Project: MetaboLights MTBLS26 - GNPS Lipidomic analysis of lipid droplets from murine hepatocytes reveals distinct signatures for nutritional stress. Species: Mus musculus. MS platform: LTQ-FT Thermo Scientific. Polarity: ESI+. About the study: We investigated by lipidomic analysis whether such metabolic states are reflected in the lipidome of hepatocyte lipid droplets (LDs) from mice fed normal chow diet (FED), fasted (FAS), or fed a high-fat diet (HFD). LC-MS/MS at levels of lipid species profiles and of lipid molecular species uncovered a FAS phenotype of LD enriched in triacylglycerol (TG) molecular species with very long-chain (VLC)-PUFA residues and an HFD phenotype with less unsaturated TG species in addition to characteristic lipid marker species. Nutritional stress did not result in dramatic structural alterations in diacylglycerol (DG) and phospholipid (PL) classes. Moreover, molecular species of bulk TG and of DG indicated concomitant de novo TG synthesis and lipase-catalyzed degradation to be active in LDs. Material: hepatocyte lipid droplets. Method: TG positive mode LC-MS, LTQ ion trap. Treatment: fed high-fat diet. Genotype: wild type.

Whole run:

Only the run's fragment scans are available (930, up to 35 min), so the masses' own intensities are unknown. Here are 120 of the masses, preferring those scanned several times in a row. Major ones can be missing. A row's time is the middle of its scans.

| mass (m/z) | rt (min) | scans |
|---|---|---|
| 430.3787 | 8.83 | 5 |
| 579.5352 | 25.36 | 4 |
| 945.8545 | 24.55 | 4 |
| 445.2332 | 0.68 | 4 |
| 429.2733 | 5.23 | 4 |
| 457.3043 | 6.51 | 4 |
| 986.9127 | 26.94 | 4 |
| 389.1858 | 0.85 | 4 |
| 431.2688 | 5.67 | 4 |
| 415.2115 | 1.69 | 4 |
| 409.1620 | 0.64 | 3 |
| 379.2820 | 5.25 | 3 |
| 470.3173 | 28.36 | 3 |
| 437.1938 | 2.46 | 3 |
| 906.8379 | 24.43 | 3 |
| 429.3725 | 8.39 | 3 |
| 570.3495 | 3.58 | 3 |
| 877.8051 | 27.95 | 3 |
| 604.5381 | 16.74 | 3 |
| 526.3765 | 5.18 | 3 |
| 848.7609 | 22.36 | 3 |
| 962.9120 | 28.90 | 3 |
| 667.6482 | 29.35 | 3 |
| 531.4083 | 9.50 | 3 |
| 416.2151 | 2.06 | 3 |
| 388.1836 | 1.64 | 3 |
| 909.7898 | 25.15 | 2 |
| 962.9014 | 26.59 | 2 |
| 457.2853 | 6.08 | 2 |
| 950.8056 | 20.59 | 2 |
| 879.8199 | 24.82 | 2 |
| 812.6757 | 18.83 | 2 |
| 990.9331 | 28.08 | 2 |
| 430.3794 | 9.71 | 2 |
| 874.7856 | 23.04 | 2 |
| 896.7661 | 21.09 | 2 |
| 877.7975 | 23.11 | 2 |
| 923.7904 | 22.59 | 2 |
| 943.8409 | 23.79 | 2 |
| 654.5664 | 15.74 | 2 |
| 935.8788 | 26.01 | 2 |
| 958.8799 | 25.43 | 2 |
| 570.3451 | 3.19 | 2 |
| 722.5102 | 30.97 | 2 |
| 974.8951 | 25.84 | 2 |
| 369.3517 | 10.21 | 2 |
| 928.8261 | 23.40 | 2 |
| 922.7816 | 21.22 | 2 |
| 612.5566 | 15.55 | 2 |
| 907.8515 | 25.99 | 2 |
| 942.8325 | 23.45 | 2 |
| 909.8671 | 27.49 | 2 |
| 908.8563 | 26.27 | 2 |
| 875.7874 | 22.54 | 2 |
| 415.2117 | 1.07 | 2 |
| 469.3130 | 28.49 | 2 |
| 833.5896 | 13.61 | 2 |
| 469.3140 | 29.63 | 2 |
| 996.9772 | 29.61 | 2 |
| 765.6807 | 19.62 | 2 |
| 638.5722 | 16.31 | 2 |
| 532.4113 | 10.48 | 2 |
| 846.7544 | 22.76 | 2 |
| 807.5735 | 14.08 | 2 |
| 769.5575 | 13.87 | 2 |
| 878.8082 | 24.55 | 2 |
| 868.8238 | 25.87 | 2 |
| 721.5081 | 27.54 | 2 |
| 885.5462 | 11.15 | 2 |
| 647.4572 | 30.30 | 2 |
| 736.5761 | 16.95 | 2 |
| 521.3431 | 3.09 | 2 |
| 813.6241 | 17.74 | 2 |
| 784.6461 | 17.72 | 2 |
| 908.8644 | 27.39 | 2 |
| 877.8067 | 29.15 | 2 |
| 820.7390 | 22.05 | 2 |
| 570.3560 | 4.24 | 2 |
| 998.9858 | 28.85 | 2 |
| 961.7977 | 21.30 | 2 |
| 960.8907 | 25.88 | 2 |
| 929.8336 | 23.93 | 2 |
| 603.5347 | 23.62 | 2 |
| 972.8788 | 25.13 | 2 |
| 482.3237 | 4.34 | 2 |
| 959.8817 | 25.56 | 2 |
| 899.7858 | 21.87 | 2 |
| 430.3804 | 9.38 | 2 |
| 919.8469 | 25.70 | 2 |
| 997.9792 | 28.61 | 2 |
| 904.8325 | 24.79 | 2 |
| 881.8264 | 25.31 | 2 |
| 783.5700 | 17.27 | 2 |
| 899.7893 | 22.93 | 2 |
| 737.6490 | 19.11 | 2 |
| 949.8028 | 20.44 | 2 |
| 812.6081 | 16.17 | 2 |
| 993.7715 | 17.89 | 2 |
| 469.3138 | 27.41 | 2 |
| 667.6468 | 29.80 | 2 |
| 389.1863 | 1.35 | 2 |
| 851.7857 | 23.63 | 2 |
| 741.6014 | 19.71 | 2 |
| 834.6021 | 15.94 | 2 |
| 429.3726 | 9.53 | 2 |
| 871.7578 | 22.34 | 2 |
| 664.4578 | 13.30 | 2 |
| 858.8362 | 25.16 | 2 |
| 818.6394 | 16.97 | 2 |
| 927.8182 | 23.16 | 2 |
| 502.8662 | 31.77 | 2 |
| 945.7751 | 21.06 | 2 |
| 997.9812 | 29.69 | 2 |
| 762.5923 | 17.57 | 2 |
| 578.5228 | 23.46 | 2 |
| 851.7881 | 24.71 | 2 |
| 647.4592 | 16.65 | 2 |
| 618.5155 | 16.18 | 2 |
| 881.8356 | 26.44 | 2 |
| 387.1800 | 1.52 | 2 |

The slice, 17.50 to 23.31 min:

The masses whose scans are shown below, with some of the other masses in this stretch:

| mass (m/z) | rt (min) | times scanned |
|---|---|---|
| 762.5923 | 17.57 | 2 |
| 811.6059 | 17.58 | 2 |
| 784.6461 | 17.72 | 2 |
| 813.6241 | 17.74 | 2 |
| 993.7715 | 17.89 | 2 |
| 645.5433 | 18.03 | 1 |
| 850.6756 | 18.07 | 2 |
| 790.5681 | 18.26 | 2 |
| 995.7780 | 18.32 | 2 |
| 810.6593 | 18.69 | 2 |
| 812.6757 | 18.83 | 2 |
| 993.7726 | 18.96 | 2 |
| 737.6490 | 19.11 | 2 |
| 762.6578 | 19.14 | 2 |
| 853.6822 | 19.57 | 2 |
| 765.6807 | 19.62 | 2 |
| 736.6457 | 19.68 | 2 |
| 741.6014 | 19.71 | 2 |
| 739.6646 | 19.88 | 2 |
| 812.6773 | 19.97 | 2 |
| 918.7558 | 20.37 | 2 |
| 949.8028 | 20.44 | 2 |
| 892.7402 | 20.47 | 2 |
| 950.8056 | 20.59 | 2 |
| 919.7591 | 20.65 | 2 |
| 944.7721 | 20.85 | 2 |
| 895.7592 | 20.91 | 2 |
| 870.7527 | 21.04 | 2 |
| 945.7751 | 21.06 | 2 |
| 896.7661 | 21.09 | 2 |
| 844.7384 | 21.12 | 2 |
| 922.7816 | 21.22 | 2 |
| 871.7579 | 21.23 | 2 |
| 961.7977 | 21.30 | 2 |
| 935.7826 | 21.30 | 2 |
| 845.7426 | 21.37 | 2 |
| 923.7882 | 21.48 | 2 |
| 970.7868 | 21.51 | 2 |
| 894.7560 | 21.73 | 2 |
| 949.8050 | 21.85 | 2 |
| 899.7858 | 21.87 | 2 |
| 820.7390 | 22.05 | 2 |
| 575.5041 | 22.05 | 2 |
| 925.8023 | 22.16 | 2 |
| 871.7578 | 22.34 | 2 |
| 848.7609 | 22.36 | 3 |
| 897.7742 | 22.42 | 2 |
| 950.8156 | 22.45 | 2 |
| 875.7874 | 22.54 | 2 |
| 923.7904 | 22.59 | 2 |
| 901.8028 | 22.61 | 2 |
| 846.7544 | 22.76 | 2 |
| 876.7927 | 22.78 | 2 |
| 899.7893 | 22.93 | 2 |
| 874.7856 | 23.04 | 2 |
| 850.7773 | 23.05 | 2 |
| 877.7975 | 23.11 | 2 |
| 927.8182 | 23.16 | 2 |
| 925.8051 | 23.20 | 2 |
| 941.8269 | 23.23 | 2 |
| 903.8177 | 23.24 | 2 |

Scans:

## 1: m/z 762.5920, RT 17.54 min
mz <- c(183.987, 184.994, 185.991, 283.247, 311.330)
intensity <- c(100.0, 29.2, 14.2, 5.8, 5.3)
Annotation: Ion formula probably C42H83NO8P+. What was isolated is the M+2 isotope of that ion.

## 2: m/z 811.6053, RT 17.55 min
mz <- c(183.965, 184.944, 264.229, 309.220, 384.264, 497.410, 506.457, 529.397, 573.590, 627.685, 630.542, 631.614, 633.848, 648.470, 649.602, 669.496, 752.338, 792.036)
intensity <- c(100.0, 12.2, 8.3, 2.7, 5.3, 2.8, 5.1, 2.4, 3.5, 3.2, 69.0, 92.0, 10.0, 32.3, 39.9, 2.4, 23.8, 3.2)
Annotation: Tentatively the lipid PC 38:4 (C46H84NO8P, [M+H]+). What was isolated is the M+1 isotope of that ion. (p = 0.61)

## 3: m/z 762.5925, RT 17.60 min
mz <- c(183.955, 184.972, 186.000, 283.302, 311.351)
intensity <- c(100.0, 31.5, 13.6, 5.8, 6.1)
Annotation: Ion formula probably C42H83NO8P+. What was isolated is the M+2 isotope of that ion. (p = 0.67)

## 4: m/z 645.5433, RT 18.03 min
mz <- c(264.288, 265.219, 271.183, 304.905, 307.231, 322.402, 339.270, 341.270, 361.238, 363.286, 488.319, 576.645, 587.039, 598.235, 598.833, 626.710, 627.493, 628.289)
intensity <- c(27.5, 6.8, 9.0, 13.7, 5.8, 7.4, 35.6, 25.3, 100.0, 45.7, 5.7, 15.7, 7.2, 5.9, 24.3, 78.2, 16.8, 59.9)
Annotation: Ion formula probably C39H74NaO5+. Another ion of the same compound would help confirm this. Some main peaks are unassigned, so the spectrum may be mixed.

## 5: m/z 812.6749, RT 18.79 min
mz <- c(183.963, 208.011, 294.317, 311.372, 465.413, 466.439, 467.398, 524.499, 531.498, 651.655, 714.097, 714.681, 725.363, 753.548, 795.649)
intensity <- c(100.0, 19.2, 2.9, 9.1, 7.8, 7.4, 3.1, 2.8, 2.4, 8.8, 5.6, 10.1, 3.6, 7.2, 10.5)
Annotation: Ion formula probably C51H90NO6+. This scan alone may not settle the call. Some main peaks are unassigned, so the spectrum may be mixed.

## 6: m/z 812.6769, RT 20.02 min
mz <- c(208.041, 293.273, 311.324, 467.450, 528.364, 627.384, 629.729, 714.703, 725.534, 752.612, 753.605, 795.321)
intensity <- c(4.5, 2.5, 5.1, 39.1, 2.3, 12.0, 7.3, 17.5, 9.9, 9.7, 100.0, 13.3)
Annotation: Ion formula probably C51H90NO6+. This scan alone may not settle the call. (p = 0.72).
Peak assignments: 752.612 C48H82NO5+; 753.605 C48H81O6+

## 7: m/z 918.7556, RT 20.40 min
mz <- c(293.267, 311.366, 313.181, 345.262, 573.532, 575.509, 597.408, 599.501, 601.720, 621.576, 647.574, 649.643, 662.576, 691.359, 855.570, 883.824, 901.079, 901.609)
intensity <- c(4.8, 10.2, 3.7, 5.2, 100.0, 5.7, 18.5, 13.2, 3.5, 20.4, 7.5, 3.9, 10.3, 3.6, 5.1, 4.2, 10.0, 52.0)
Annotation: Ion formula probably C59H100NO6+. (p = 0.74). Class: Glycerolipids.
Peak assignments: 311.366 C22H47+; 345.262 C19H37O5+; 599.501 C39H67O4+; 621.576 C40H77O4+; 647.574 C45H75O2+; 662.576 C41H76NO5+

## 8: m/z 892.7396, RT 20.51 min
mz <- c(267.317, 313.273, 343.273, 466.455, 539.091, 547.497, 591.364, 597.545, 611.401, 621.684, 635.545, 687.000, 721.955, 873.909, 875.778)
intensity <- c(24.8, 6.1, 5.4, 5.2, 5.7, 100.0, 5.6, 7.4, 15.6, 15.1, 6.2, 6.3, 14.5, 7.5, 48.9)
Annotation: Ion formula probably C57H98NO6+.
Peak assignments: 313.273 C19H37O3+; 547.497 C32H67O6+; 597.545 C37H73O5+; 635.545 C43H71O3+

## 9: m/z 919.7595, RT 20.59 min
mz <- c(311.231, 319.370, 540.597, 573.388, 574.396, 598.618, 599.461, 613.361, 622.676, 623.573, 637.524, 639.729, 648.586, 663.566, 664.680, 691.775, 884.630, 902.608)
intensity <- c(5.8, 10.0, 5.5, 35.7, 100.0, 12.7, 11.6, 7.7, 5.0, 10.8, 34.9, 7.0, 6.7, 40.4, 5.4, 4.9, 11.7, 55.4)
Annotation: Ion formula probably C59H100NO6+.

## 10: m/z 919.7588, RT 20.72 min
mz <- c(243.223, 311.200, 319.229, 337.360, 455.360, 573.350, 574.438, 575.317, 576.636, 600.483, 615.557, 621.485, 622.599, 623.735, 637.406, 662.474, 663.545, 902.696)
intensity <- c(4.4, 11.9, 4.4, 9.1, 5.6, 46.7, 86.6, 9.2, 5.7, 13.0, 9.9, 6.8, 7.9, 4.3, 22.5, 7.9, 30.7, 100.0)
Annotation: Ion formula probably C59H100NO6+. What was isolated is the M+1 isotope of that ion.

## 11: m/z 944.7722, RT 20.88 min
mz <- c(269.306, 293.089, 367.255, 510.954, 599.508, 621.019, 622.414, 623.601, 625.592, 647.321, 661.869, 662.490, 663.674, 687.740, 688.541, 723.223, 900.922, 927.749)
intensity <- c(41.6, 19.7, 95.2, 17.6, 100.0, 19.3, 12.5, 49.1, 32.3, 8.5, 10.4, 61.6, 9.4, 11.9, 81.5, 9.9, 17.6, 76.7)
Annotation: Composition C61H102NO6+; not identified further. (p = 0.90).
Peak assignments: 599.508 C39H67O4+; 622.414 C38H56NO6+; 623.601 C40H79O4+; 625.592 C43H77O2+; 663.674 C48H87+; 687.740 C48H95O+; 927.749 C61H99O6+

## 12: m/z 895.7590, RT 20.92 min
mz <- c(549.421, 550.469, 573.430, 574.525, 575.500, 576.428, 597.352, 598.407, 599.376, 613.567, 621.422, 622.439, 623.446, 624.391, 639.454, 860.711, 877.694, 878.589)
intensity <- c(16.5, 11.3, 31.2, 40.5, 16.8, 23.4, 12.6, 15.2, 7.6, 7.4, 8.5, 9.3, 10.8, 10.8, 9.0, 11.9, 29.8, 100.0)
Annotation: Ion formula probably C57H100NO6+. What was isolated is the M+1 isotope of that ion.

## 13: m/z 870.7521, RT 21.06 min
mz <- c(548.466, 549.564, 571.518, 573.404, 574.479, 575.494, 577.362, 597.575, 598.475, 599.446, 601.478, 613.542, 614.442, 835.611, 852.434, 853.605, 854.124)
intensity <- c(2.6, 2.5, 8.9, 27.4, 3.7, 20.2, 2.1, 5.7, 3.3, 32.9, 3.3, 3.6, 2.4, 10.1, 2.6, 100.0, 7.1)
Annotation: Ion formula probably C55H100NO6+. Some main peaks are unassigned, so the spectrum may be mixed.

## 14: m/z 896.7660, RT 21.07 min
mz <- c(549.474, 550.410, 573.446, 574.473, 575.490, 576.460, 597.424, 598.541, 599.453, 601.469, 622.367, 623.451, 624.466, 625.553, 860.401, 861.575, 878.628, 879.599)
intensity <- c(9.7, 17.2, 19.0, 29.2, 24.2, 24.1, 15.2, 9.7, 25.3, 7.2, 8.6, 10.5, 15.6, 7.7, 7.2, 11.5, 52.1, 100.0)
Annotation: Ion formula probably C57H102NO6+. This scan alone may not settle the call. Some main peaks are unassigned, so the spectrum may be mixed.

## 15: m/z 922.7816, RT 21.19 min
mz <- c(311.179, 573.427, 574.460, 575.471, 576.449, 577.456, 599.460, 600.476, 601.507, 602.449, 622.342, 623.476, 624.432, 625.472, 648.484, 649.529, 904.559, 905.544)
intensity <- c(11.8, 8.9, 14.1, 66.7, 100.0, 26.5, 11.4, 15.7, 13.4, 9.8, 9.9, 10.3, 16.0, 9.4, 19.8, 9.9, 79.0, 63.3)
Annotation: Ion formula probably C59H104NO6+.
Peak assignments: 311.179 C24H23+; 575.471 C36H63O5+; 577.456 C39H61O3+

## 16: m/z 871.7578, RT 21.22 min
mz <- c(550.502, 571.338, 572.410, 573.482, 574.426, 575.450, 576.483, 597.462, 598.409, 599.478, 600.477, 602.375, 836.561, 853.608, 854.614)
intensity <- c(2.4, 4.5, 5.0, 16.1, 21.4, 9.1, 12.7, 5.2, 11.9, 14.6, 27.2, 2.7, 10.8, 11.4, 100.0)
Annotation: Ion formula probably C55H100NO6+. What was isolated is the M+1 isotope of that ion.

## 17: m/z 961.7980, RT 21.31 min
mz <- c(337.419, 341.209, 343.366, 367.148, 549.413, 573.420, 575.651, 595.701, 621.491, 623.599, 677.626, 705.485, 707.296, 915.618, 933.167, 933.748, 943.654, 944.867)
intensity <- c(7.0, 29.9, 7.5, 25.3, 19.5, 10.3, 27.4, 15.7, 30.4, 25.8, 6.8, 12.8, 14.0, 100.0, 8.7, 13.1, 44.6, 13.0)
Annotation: Ion formula probably C61H105N2O6+. Another ion of the same compound would help confirm this. Some main peaks are unassigned, so the spectrum may be mixed.

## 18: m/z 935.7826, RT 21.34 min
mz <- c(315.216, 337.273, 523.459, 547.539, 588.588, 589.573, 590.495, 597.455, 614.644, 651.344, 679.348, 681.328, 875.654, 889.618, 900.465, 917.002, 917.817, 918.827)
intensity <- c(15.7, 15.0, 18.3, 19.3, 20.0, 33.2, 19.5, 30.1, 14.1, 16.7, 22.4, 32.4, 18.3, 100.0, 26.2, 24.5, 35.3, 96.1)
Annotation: Ion formula probably C59H103N2O6+. Another ion of the same compound would help confirm this. Some main peaks are unassigned, so the spectrum may be mixed.

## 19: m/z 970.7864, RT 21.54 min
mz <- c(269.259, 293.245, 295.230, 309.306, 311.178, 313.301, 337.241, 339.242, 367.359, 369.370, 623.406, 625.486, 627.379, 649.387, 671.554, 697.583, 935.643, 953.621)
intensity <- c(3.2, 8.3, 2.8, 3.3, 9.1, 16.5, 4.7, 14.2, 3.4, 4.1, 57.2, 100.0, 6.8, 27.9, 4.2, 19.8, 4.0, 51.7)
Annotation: Ion formula probably C61H105NNaO6+. Another ion of the same compound would help confirm this. Some main peaks are unassigned, so the spectrum may be mixed.

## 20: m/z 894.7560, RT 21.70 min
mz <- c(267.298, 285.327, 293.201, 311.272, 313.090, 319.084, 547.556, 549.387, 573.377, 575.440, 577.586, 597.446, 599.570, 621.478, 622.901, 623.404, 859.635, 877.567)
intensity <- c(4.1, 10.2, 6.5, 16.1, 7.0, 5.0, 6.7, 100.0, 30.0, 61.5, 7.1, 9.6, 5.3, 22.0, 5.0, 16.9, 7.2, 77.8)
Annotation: Ion formula probably C57H100NO6+. Some main peaks are unassigned, so the spectrum may be mixed.

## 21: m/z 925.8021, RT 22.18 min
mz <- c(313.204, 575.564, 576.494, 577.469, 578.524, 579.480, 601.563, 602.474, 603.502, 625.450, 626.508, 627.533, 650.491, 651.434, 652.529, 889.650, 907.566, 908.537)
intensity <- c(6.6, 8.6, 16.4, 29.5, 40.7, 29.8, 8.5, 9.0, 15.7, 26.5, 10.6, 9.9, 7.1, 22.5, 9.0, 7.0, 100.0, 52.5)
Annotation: Ion formula probably C59H106NO6+. What was isolated is the M+1 isotope of that ion.

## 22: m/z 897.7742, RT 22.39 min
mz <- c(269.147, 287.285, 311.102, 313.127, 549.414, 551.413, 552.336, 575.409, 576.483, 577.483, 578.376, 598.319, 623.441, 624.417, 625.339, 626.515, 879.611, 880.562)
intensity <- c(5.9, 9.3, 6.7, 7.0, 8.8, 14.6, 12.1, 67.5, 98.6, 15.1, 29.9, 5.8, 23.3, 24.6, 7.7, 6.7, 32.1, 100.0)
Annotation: Ion formula probably C57H102NO6+. What was isolated is the M+1 isotope of that ion.

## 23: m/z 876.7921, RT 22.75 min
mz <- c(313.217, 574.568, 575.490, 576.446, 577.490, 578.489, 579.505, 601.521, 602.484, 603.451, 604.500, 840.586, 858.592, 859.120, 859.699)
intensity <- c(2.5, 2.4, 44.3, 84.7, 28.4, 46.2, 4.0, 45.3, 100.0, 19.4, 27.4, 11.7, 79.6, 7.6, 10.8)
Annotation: Ion formula probably C55H104NO6+. What was isolated is the M+2 isotope of that ion.

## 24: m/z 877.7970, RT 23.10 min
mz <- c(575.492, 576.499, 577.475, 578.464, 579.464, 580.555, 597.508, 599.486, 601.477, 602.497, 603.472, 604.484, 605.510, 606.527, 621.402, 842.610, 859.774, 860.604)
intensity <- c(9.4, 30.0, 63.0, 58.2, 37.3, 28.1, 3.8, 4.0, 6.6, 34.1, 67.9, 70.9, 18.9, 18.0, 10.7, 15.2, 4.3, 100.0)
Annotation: Ion formula probably C54H105N2O6+. Another ion of the same compound would help confirm this. Some main peaks are unassigned, so the spectrum may be mixed.

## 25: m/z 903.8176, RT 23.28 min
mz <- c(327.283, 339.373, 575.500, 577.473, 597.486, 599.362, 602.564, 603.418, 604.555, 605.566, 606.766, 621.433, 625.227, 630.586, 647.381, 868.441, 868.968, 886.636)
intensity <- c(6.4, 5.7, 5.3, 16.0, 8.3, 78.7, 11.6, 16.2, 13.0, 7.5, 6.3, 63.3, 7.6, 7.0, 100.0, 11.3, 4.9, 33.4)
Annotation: Ion formula probably C57H108NO6+. What was isolated is the M+1 isotope of that ion.

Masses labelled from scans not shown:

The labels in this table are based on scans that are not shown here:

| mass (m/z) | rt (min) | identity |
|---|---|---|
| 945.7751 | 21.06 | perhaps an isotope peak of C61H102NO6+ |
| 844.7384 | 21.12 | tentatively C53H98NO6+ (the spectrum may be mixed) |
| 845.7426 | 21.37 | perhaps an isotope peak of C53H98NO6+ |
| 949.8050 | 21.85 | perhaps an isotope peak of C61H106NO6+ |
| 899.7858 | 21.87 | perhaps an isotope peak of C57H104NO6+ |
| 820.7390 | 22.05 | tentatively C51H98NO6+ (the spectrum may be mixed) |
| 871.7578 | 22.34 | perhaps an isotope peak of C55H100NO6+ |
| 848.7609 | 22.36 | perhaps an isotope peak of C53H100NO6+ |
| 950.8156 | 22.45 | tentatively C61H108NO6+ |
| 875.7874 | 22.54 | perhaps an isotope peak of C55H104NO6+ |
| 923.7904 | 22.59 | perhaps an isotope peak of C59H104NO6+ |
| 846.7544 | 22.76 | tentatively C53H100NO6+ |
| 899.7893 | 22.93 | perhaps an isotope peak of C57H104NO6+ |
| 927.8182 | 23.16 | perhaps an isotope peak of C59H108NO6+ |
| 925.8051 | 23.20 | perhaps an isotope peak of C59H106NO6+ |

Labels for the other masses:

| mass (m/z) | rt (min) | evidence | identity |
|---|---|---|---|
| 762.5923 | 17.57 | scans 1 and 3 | perhaps an isotope peak of C42H83NO8P+ |
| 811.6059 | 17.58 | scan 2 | perhaps an isotope peak of C46H85NO8P+ |
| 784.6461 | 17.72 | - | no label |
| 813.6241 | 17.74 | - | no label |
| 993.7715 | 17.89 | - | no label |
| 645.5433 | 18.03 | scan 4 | tentatively C39H74NaO5+ (the spectrum may be mixed) |
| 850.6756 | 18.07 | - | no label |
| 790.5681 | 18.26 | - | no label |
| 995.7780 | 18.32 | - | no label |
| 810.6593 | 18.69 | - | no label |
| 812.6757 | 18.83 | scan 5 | tentatively C51H90NO6+ (the spectrum may be mixed) |
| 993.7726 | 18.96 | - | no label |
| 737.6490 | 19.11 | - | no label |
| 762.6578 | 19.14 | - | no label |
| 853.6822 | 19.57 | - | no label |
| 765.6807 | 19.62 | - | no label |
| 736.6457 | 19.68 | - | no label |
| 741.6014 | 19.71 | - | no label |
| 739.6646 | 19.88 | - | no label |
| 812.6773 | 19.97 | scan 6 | tentatively C51H90NO6+ |
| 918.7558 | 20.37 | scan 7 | tentatively C59H100NO6+ |
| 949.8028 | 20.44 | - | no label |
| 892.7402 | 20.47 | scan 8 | tentatively C57H98NO6+ |
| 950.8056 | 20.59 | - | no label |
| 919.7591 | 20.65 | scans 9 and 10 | perhaps an isotope peak of C59H100NO6+ |
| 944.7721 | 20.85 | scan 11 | C61H102NO6+ |
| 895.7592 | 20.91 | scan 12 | perhaps an isotope peak of C57H100NO6+ |
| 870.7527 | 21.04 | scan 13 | tentatively C55H100NO6+ (the spectrum may be mixed) |
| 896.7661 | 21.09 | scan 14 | tentatively C57H102NO6+ (the spectrum may be mixed) |
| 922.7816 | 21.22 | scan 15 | tentatively C59H104NO6+ |
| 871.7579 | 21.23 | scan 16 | perhaps an isotope peak of C55H100NO6+ |
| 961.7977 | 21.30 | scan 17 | tentatively C61H105N2O6+ (the spectrum may be mixed) |
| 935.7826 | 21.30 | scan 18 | tentatively C59H103N2O6+ (the spectrum may be mixed) |
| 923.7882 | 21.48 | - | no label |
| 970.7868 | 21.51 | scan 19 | tentatively C61H105NNaO6+ (the spectrum may be mixed) |
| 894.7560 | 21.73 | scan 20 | tentatively C57H100NO6+ (the spectrum may be mixed) |
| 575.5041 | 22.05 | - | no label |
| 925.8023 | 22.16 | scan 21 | perhaps an isotope peak of C59H106NO6+ |
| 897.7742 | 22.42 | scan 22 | perhaps an isotope peak of C57H102NO6+ |
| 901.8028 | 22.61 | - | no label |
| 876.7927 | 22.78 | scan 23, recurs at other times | perhaps an isotope peak of C55H104NO6+ (perhaps background, or a peak's tail) |
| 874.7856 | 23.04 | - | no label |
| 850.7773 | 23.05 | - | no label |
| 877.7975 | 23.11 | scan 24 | tentatively C54H105N2O6+ (the spectrum may be mixed) |
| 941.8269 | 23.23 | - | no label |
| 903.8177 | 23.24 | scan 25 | perhaps an isotope peak of C57H108NO6+ |